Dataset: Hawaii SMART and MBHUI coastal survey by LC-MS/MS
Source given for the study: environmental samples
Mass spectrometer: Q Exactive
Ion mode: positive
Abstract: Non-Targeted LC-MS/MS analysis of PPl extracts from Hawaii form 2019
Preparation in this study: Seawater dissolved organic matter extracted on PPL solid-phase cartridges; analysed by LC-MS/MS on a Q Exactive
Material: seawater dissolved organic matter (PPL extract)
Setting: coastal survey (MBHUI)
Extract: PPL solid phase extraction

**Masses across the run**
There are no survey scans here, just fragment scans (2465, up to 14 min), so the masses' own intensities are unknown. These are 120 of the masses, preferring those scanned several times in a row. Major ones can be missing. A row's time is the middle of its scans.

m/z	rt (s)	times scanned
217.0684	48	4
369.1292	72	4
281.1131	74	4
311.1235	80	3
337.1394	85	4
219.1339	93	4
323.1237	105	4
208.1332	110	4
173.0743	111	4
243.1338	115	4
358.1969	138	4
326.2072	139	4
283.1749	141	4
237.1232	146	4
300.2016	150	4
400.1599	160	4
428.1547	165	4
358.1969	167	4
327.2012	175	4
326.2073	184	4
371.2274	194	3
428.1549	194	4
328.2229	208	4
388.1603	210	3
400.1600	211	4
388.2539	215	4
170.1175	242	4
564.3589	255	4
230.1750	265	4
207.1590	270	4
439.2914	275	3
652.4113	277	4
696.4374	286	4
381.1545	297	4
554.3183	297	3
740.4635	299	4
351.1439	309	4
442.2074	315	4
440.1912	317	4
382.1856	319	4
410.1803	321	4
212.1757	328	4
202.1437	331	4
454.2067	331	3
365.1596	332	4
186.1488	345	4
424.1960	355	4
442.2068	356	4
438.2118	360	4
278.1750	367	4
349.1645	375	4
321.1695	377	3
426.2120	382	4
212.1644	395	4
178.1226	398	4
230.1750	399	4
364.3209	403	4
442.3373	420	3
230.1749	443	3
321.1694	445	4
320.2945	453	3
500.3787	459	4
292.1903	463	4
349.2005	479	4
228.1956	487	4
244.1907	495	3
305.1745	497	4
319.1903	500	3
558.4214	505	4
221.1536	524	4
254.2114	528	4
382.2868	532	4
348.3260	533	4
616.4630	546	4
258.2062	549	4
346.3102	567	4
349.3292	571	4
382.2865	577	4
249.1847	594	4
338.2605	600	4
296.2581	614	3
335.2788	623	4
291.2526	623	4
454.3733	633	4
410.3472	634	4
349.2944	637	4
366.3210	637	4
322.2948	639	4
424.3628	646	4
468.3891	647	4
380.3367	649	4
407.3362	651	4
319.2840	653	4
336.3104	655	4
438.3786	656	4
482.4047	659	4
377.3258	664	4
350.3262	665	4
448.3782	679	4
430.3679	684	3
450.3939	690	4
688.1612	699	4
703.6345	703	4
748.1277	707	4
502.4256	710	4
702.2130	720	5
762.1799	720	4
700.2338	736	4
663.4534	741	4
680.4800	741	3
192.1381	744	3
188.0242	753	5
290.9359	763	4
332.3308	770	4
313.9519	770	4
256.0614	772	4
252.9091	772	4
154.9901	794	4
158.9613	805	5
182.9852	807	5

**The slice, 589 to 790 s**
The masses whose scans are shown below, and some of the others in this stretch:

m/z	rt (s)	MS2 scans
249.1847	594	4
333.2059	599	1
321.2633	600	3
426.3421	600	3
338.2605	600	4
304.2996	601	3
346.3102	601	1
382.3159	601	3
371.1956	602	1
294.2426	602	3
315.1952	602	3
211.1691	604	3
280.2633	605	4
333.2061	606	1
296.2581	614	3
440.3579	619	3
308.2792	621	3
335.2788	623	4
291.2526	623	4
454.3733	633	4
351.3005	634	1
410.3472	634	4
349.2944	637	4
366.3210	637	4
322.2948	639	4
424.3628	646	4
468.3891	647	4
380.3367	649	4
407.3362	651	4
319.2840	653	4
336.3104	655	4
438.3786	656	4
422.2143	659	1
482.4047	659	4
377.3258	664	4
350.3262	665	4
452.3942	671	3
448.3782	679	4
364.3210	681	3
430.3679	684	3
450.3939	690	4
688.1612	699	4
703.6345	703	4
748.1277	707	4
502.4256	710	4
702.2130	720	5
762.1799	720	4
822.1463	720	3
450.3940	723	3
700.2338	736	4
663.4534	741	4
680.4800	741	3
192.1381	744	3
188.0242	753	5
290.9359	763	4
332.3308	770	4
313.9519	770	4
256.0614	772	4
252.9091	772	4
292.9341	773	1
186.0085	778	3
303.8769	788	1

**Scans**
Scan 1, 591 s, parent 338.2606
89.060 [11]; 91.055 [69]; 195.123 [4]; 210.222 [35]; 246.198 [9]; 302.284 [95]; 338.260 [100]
Composition C21H37ClN+; not identified further. Class: Benzene and substituted derivatives.
Annotated peaks:
  338.260 precursor
  302.284 C21H36N+ loss of HCl
  246.198 C14H29ClN+ loss of C7H8
  210.222 C14H28N+
  91.055 C7H7+

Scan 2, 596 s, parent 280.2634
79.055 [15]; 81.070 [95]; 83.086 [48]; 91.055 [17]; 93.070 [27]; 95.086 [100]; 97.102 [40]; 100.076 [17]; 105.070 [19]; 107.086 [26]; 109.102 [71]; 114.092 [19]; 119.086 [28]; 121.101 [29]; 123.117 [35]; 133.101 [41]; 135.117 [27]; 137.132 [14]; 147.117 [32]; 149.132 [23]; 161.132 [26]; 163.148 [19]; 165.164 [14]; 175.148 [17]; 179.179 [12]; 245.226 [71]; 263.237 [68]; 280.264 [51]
Composition C18H34NO+; not identified further. Class: Fatty Acyls.
Annotated peaks:
  280.264 precursor
  263.237 C18H31O+ loss of NH3
  245.226 C18H29+ loss of H2O + NH3
  179.179 C13H23+
  165.164 C12H21+
  163.148 C12H19+
  149.132 C11H17+
  147.117 C11H15+
  137.132 C10H17+
  135.117 C10H15+
  133.101 C10H13+
  123.117 C9H15+
  121.101 C9H13+
  119.086 C9H11+
  114.092 C6H12NO+
  109.102 C8H13+
  107.086 C8H11+
  105.070 C8H9+
  100.076 C5H10NO+
  97.102 C7H13+
  95.086 C7H11+
  93.070 C7H9+
  91.055 C7H7+
  83.086 C6H11+
  81.070 C6H9+
  79.055 C6H7+

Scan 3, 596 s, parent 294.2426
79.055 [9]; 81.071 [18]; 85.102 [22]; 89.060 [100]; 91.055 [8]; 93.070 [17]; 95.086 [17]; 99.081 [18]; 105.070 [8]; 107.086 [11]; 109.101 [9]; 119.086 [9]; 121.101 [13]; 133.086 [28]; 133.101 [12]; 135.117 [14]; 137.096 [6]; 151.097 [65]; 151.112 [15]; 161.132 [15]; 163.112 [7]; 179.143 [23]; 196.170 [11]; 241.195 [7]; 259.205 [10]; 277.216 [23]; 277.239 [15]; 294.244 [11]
Composition C18H32NO2+; not identified further.
Annotated peaks:
  294.244 precursor
  277.216 C18H29O2+ loss of NH3
  259.205 C18H27O+ loss of H2O + NH3
  241.195 C18H25+ loss of 2 H2O + NH3
  196.170 C12H22NO+ loss of C6H10O
  179.143 C12H19O+
  163.112 C11H15O+
  161.132 C12H17+
  151.112 C10H15O+
  137.096 C9H13O+
  135.117 C10H15+
  133.101 C10H13+
  121.101 C9H13+
  119.086 C9H11+
  109.101 C8H13+
  107.086 C8H11+
  105.070 C8H9+
  99.081 C6H11O+
  95.086 C7H11+
  93.070 C7H9+
  91.055 C7H7+
  85.102 C6H13+
  81.071 C6H9+
  79.055 C6H7+

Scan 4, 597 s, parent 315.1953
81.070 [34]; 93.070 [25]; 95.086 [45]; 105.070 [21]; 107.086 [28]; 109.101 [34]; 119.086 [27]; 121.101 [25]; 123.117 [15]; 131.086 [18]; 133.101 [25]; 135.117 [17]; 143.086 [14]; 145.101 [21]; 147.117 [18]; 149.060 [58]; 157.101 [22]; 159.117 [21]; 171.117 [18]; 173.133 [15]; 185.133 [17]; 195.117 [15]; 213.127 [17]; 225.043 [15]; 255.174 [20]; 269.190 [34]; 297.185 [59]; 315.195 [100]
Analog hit: 7-hydroxy-10-(hydroxymethyl)-4,8,11,15-tetramethylbicyclo[11.2.0]pentadeca-4,8,14-trien-6-one | CC1=CC(=O)C(O)C(C)=CC(CO)C(C)CC2C=C(C)C2CC1 | [M+H-H2O]+ | delta +13.9793 | +O -H2. That gives C20H27O3+. The link is tentative.
Annotated peaks:
  315.195 precursor
  297.185 C20H25O2+ loss of H2O
  269.190 C19H25O+ loss of CH2O2
  213.127 C15H17O+
  195.117 C15H15+
  185.133 C14H17+
  173.133 C13H17+
  171.117 C13H15+
  159.117 C12H15+
  157.101 C12H13+
  149.060 C9H9O2+
  147.117 C11H15+
  145.101 C11H13+
  143.086 C11H11+
  135.117 C10H15+
  133.101 C10H13+
  131.086 C10H11+
  123.117 C9H15+
  121.101 C9H13+
  119.086 C9H11+
  109.101 C8H13+
  107.086 C8H11+
  105.070 C8H9+
  95.086 C7H11+
  93.070 C7H9+
  81.070 C6H9+

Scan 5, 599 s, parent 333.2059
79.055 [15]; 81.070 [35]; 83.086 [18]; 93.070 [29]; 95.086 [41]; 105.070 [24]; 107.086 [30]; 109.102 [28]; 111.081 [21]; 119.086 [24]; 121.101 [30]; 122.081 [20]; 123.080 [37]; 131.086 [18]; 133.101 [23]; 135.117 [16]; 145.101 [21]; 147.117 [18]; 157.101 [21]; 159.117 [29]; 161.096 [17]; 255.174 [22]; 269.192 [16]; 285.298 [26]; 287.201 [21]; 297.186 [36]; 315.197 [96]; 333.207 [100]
Level 3: related to the [M+H-H2O]+ ion of 12,15-dihydroxy-7-methyl-8-oxabicyclo[11.3.0]hexadeca-2,10-dien-9-one, CC1CCCC=CC2CC(O)CC2C(O)C=CC(=O)O1, with +C4H6O (+70.0419 Da). That gives C20H29O4+. The scaffold is a hypothesis.
Annotated peaks:
  333.207 precursor
  315.197 C20H27O3+ loss of H2O
  297.186 C20H25O2+ loss of 2 H2O
  287.201 C19H27O2+ loss of CH2O2
  269.192 C19H25O+ loss of CH2O2 + H2O
  255.174 C18H23O+ loss of C2H6O3
  161.096 C11H13O+
  159.117 C12H15+
  157.101 C12H13+
  147.117 C11H15+
  145.101 C11H13+
  135.117 C10H15+
  133.101 C10H13+
  131.086 C10H11+
  121.101 C9H13+
  119.086 C9H11+
  109.102 C8H13+
  107.086 C8H11+
  105.070 C8H9+
  95.086 C7H11+
  93.070 C7H9+
  83.086 C6H11+
  81.070 C6H9+
  79.055 C6H7+

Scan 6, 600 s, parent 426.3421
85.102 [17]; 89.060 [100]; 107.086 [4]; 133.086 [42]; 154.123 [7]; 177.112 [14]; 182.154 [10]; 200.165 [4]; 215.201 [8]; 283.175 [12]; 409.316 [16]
Likely formula C21H44O7 ([M+NH4]+, ion C21H48NO7+). Class: Organooxygen compounds.
Annotated peaks:
  409.316 C21H45O7+ loss of NH3
  283.175 C12H27O7+
  215.201 C13H27O2+
  200.165 C11H22NO2+
  182.154 C11H20NO+
  177.112 C8H17O4+
  154.123 C9H16NO+
  133.086 C6H13O3+
  107.086 C8H11+
  89.060 C4H9O2+
  85.102 C6H13+
Candidates for C21H44O7 [M+NH4]+, with the chance of each:
  CCCCCCCCCOCCOCCOCCOCCOCCOCCO 0.49
  none of these 0.51

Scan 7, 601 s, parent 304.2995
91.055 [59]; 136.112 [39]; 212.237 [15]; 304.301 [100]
Composition C21H38N+; not identified further. Class: Benzene and substituted derivatives.
Annotated peaks:
  304.301 precursor
  212.237 C14H30N+ loss of C7H8
  136.112 C9H14N+
  91.055 C7H7+

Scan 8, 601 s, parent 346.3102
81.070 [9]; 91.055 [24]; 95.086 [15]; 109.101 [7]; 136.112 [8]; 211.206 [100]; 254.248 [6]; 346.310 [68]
Likely formula C23H40NO ([M]+, ion C23H40NO+). Class: Benzene and substituted derivatives.
Annotated peaks:
  346.310 precursor
  254.248 C16H32NO+ loss of C7H8
  211.206 C14H27O+
  136.112 C9H14N+
  109.101 C8H13+
  95.086 C7H11+
  91.055 C7H7+
  81.070 C6H9+
Candidates for C23H40NO [M]+, with the chance of each:
  CCCCCCCCCCC(=O)CCC[N+](C)(C)Cc1ccccc1 (in silico) 0.17
  none of these 0.83

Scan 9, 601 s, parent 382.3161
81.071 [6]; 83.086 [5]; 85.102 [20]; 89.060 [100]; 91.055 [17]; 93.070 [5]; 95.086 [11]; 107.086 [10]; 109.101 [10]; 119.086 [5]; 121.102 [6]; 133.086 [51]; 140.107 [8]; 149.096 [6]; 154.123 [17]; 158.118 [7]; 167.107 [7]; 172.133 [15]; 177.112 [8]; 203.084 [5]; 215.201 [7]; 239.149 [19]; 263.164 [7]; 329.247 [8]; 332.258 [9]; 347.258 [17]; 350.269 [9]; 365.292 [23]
Likely formula C19H40O6 ([M+NH4]+, ion C19H44NO6+). Class: Organooxygen compounds.
Annotated peaks:
  239.149 C10H23O6+
  177.112 C8H17O4+
  172.133 C9H18NO2+
  167.107 C10H15O2+
  158.118 C8H16NO2+
  154.123 C9H16NO+
  149.096 C10H13O+
  133.086 C6H13O3+
  121.102 C9H13+
  119.086 C9H11+
  109.101 C8H13+
  107.086 C8H11+
  95.086 C7H11+
  93.070 C7H9+
  91.055 C7H7+
  89.060 C4H9O2+
  85.102 C6H13+
  83.086 C6H11+
  81.071 C6H9+
Candidates for C19H40O6 [M+NH4]+, with the chance of each:
  3,6,9,12,15-Pentaoxatetracosan-1-ol, CCCCCCCCCOCCOCCOCCOCCOCCO 0.32
  CC(C)CCCCCCOCCOCCOCCOCCOCCO 0.03
  none of these 0.65

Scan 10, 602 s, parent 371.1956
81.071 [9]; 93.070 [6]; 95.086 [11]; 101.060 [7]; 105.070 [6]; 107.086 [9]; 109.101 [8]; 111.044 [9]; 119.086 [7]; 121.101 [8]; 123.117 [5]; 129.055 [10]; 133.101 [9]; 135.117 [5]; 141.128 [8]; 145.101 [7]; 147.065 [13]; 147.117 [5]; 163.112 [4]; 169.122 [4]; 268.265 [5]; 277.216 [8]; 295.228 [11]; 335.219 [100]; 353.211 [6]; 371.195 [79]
Precursor loses HCl to 335.219. Low-mass fragments fit 145.101 C11H13+, 141.128 C9H17O+, 133.101 C10H13+, 129.055 C6H9O3+, 121.101 C9H13+, 119.086 C9H11+, 111.044 C6H7O2+, 109.101 C8H13+, 107.086 C8H11+, 105.070 C8H9+, 101.060 C5H9O2+, 95.086 C7H11+, 93.070 C7H9+, 81.071 C6H9+. No confident formula. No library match.

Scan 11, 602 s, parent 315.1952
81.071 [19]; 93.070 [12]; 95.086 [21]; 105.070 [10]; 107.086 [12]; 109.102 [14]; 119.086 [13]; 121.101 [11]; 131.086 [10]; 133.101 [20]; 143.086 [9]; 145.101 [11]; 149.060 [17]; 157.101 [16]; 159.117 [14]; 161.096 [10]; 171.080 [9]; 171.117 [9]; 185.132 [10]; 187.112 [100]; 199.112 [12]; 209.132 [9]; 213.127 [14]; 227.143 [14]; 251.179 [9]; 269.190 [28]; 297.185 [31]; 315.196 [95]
Composition C20H27O3+; not identified further. Class: Prenol lipids.
Annotated peaks:
  315.196 precursor
  297.185 C20H25O2+ loss of H2O
  269.190 C19H25O+ loss of CH2O2
  251.179 C19H23+ loss of CH2O2 + H2O
  227.143 C16H19O+ loss of C4H8O2
  213.127 C15H17O+
  209.132 C16H17+
  199.112 C14H15O+
  187.112 C13H15O+
  185.132 C14H17+
  171.117 C13H15+
  171.080 C12H11O+
  161.096 C11H13O+
  159.117 C12H15+
  157.101 C12H13+
  149.060 C9H9O2+
  145.101 C11H13+
  143.086 C11H11+
  133.101 C10H13+
  131.086 C10H11+
  121.101 C9H13+
  119.086 C9H11+
  109.102 C8H13+
  107.086 C8H11+
  105.070 C8H9+
  95.086 C7H11+
  93.070 C7H9+
  81.071 C6H9+

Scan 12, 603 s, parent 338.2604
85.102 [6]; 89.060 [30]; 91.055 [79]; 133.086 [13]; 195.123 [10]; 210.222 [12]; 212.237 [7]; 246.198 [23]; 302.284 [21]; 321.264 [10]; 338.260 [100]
Composition C21H37ClN+; not identified further. Class: Benzene and substituted derivatives.
Annotated peaks:
  338.260 precursor
  302.284 C21H36N+ loss of HCl
  246.198 C14H29ClN+ loss of C7H8
  212.237 C14H30N+
  210.222 C14H28N+
  91.055 C7H7+
  85.102 C6H13+

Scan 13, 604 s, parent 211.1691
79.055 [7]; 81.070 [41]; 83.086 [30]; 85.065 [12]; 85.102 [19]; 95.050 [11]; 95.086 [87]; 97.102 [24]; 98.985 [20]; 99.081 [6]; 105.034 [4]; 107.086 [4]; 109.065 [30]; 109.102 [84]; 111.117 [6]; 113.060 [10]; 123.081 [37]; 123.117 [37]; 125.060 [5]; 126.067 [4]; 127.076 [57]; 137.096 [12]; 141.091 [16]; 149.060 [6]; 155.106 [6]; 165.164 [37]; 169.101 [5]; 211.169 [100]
Likely formula C13H22O2 ([M+H]+, ion C13H23O2+).
Annotated peaks:
  211.169 precursor
  165.164 C12H21+ loss of CH2O2
  155.106 C9H15O2+ loss of C4H8
  141.091 C8H13O2+ loss of C5H10
  137.096 C9H13O+ loss of C4H10O
  127.076 C7H11O2+ loss of C6H12
  125.060 C7H9O2+ loss of C6H14
  123.117 C9H15+ loss of C4H8O2
  123.081 C8H11O+ loss of C5H12O
  113.060 C6H9O2+ loss of C7H14
  111.117 C8H15+
  109.102 C8H13+
  109.065 C7H9O+
  107.086 C8H11+
  99.081 C6H11O+
  97.102 C7H13+
  95.086 C7H11+
  95.050 C6H7O+
  85.102 C6H13+
  85.065 C5H9O+
  83.086 C6H11+
  81.070 C6H9+
  79.055 C6H7+

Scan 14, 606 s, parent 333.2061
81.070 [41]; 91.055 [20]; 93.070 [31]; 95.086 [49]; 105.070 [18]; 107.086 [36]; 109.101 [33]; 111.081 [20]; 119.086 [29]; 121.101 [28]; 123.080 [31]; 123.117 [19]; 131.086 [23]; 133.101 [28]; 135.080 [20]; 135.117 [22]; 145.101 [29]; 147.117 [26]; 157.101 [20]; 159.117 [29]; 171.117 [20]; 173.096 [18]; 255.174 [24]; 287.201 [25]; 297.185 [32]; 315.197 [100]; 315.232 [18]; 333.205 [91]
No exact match. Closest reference: 12,15-dihydroxy-7-methyl-8-oxabicyclo[11.3.0]hexadeca-2,10-dien-9-one, CC1CCCC=CC2CC(O)CC2C(O)C=CC(=O)O1 ([M+H-H2O]+ 263.1642), shifted by +70.0419 (+C4H6O). That gives C20H29O4+. The formula is firmer than the structure.
Annotated peaks:
  333.205 precursor
  315.197 C20H27O3+ loss of H2O
  297.185 C20H25O2+ loss of 2 H2O
  287.201 C19H27O2+ loss of CH2O2
  255.174 C18H23O+ loss of C2H6O3
  171.117 C13H15+
  159.117 C12H15+
  157.101 C12H13+
  147.117 C11H15+
  145.101 C11H13+
  135.117 C10H15+
  133.101 C10H13+
  131.086 C10H11+
  123.117 C9H15+
  121.101 C9H13+
  119.086 C9H11+
  109.101 C8H13+
  107.086 C8H11+
  105.070 C8H9+
  95.086 C7H11+
  93.070 C7H9+
  91.055 C7H7+
  81.070 C6H9+

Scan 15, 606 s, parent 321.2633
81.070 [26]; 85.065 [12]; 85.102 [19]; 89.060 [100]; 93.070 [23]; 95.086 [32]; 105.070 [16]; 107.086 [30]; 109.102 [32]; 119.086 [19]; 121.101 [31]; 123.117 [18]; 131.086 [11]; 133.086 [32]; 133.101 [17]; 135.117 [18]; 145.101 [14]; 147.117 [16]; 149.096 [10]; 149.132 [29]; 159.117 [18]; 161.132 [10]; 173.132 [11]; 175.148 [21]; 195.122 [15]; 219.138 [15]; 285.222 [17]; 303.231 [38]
Likely formula C17H36O5 ([M+H]+, ion C17H37O5+). Class: Organooxygen compounds.
Annotated peaks:
  195.122 C8H19O5+
  175.148 C13H19+
  173.132 C13H17+
  161.132 C12H17+
  159.117 C12H15+
  149.132 C11H17+
  149.096 C10H13O+
  147.117 C11H15+
  145.101 C11H13+
  135.117 C10H15+
  133.101 C10H13+
  131.086 C10H11+
  123.117 C9H15+
  121.101 C9H13+
  119.086 C9H11+
  109.102 C8H13+
  107.086 C8H11+
  105.070 C8H9+
  95.086 C7H11+
  93.070 C7H9+
  85.102 C6H13+
  85.065 C5H9O+
  81.070 C6H9+
Candidates for C17H36O5 [M+H]+, with the chance of each:
  2-[2-[2-(2-nonoxyethoxy)ethoxy]ethoxy]ethanol, CCCCCCCCCOCCOCCOCCOCCO 0.18
  none of these 0.82

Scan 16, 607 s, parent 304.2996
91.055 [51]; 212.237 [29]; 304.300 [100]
[M]+ of C21H38N: Benzododecinium, CCCCCCCCCCCC[N+](C)(C)Cc1ccccc1, or an isomer much like it. Class: Benzene and substituted derivatives.
Annotated peaks:
  304.300 precursor
  212.237 C14H30N+ loss of C7H8
  91.055 C7H7+

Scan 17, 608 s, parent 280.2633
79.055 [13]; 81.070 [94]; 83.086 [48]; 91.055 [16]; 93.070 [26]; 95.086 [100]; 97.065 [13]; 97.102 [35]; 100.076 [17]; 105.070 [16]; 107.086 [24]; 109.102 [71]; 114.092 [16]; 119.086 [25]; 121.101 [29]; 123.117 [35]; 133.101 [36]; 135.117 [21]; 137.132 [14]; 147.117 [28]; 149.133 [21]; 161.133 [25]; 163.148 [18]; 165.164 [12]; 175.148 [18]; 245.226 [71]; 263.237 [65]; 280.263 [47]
Composition C18H34NO+; not identified further. Class: Fatty Acyls.
Annotated peaks:
  280.263 precursor
  263.237 C18H31O+ loss of NH3
  245.226 C18H29+ loss of H2O + NH3
  165.164 C12H21+
  163.148 C12H19+
  149.133 C11H17+
  147.117 C11H15+
  137.132 C10H17+
  135.117 C10H15+
  133.101 C10H13+
  123.117 C9H15+
  121.101 C9H13+
  119.086 C9H11+
  114.092 C6H12NO+
  109.102 C8H13+
  107.086 C8H11+
  105.070 C8H9+
  100.076 C5H10NO+
  97.102 C7H13+
  97.065 C6H9O+
  95.086 C7H11+
  93.070 C7H9+
  91.055 C7H7+
  83.086 C6H11+
  81.070 C6H9+
  79.055 C6H7+

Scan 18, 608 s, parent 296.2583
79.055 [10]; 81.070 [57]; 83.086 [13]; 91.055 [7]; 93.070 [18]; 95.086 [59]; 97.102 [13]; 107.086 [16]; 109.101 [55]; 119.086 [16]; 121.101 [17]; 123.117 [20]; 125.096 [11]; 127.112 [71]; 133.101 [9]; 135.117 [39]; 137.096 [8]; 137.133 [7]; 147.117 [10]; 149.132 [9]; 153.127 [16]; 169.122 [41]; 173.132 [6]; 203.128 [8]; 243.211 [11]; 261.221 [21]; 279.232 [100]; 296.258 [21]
Composition C18H34NO2+; not identified further. Class: Fatty Acyls.
Annotated peaks:
  296.258 precursor
  279.232 C18H31O2+ loss of NH3
  261.221 C18H29O+ loss of H2O + NH3
  243.211 C18H27+ loss of 2 H2O + NH3
  169.122 C10H17O2+
  153.127 C10H17O+
  149.132 C11H17+
  147.117 C11H15+
  137.133 C10H17+
  137.096 C9H13O+
  135.117 C10H15+
  133.101 C10H13+
  127.112 C8H15O+
  125.096 C8H13O+
  123.117 C9H15+
  121.101 C9H13+
  119.086 C9H11+
  109.101 C8H13+
  107.086 C8H11+
  97.102 C7H13+
  95.086 C7H11+
  93.070 C7H9+
  91.055 C7H7+
  83.086 C6H11+
  81.070 C6H9+
  79.055 C6H7+

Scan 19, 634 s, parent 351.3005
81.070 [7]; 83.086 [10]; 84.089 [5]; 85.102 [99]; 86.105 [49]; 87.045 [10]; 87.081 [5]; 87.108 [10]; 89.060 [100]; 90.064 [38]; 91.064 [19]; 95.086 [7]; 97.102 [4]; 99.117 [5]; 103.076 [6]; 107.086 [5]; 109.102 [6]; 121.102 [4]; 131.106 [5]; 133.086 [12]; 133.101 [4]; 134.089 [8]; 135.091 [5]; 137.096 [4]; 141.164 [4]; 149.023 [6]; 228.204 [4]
Low-mass fragments fit 133.086 C6H13O3+, 109.102 C8H13+, 107.086 C8H11+, 103.076 C5H11O2+, 95.086 C7H11+, 89.060 C4H9O2+, 87.081 C5H11O+, 87.045 C4H7O2+, 85.102 C6H13+, 83.086 C6H11+, 81.070 C6H9+. No confident formula. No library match.

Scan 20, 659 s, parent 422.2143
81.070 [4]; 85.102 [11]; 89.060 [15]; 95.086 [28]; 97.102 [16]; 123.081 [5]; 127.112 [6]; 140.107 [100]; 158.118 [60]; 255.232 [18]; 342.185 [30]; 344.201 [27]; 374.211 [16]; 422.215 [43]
Precursor loses CH4S to 374.211. Low-mass fragments fit 158.118 C8H16NO2+, 140.107 C8H14NO+, 127.112 C8H15O+, 123.081 C8H11O+, 97.102 C7H13+, 95.086 C7H11+, 89.060 C4H9O2+, 85.102 C6H13+. Formula candidates: C18H36N3O4S2+, score 0.46. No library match.

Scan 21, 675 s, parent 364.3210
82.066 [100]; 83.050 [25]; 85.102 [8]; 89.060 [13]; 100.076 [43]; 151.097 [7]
Composition C23H42NO2+; not identified further.
Annotated peaks:
  100.076 C5H10NO+
  85.102 C6H13+
  83.050 C5H7O+
  82.066 C5H8N+

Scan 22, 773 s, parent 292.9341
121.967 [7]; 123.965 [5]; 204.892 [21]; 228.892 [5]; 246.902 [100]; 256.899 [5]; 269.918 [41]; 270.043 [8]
Reads as inorganic or metal-containing ion.

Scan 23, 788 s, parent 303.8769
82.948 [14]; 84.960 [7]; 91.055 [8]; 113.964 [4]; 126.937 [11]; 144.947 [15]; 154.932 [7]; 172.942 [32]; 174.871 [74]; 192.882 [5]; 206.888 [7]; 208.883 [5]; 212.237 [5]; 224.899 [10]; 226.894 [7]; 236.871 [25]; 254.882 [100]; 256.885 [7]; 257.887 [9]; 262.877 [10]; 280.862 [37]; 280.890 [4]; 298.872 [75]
Reads as inorganic or metal-containing ion.

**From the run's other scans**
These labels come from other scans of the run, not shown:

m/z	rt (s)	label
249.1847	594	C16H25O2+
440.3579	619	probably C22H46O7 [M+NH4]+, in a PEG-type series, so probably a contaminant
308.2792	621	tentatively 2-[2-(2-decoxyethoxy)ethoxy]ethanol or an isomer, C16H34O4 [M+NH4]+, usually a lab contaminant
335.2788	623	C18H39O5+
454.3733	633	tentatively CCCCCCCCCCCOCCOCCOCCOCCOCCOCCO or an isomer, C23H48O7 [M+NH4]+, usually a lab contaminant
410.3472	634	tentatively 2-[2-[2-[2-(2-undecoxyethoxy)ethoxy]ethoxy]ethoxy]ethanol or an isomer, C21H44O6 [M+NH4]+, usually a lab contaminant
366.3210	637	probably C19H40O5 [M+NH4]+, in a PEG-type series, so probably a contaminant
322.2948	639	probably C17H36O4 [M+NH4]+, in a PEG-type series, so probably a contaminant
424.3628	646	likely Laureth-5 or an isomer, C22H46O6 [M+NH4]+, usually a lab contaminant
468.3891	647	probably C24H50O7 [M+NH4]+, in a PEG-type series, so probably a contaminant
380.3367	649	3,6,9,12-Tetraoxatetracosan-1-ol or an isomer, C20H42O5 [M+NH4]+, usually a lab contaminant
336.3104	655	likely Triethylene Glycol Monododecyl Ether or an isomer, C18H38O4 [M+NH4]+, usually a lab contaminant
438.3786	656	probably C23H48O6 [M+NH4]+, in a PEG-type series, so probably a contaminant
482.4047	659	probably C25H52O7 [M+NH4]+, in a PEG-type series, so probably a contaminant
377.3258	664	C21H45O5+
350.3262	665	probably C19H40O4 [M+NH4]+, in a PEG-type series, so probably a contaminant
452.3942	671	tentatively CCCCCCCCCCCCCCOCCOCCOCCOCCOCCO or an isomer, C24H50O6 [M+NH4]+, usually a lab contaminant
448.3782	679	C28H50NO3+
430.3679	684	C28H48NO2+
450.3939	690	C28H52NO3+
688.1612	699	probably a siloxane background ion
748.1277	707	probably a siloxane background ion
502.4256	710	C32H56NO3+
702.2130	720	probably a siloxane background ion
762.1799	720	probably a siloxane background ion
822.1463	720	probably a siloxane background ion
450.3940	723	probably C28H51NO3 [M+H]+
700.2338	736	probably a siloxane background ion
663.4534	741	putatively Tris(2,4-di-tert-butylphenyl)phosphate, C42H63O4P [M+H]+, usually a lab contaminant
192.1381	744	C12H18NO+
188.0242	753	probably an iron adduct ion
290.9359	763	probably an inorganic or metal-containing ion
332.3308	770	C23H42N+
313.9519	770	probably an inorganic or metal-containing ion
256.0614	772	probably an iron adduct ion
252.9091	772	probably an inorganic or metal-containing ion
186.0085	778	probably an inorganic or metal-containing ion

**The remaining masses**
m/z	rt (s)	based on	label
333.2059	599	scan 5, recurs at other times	C20H29O4+ (perhaps background, or a peak's tail)
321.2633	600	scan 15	probably C17H36O5 [M+H]+
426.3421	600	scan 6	probably C21H44O7 [M+NH4]+
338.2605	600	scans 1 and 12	C21H37ClN+
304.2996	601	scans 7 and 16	Benzododecinium or an isomer, C21H38N [M]+, usually a lab contaminant
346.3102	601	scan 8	probably C23H40NO [M]+
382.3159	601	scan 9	probably C19H40O6 [M+NH4]+
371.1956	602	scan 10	not assigned
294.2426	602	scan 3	C18H32NO2+
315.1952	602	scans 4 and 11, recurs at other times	C20H27O3+ (perhaps background, or a peak's tail)
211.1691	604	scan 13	probably C13H22O2 [M+H]+
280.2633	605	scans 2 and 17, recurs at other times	C18H34NO+ (perhaps background, or a peak's tail)
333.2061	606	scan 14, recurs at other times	C20H29O4+ (perhaps background, or a peak's tail)
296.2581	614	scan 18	C18H34NO2+
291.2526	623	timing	probably [M+H]+ of the molecule that gives 308.2792 (tentatively 2-[2-(2-decoxyethoxy)ethoxy]ethanol or an isomer), usually a lab contaminant
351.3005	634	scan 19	not assigned
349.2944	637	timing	probably [M+H]+ of the molecule that gives 366.3210 (C19H40O5), in a PEG-type series, so probably a contaminant
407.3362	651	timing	probably [M+H]+ of the molecule that gives 424.3628 (likely Laureth-5 or an isomer), usually a lab contaminant
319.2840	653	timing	probably [M+H]+ of the molecule that gives 336.3104 (likely Triethylene Glycol Monododecyl Ether or an isomer), usually a lab contaminant
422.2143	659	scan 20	not assigned
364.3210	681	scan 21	C23H42NO2+
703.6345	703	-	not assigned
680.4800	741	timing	probably [M+NH4]+ of the molecule that gives 663.4534 (putatively Tris(2,4-di-tert-butylphenyl)phosphate), usually a lab contaminant
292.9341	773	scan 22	probably an inorganic or metal-containing ion
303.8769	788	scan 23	probably an inorganic or metal-containing ion

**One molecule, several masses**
- At 621 s, 2 masses probably come from one molecule, tentatively 2-[2-(2-decoxyethoxy)ethoxy]ethanol or an isomer (C16H34O4), usually a lab contaminant: 308.2792 [M+NH4]+ and 291.2526 [M+H]+.
- At 637 s, 2 masses probably come from one molecule, C19H40O5, in a PEG-type series, so probably a contaminant: 366.3210 [M+NH4]+ and 349.2944 [M+H]+.
- At 646 s, 2 masses probably come from one molecule, likely Laureth-5 or an isomer (C22H46O6), usually a lab contaminant: 424.3628 [M+NH4]+ and 407.3362 [M+H]+.
- At 655 s, 2 masses probably come from one molecule, likely Triethylene Glycol Monododecyl Ether or an isomer (C18H38O4), usually a lab contaminant: 336.3104 [M+NH4]+ and 319.2840 [M+H]+.
- At 741 s, 2 masses probably come from one molecule, putatively Tris(2,4-di-tert-butylphenyl)phosphate (C42H63O4P), usually a lab contaminant: 663.4534 [M+H]+ and 680.4800 [M+NH4]+.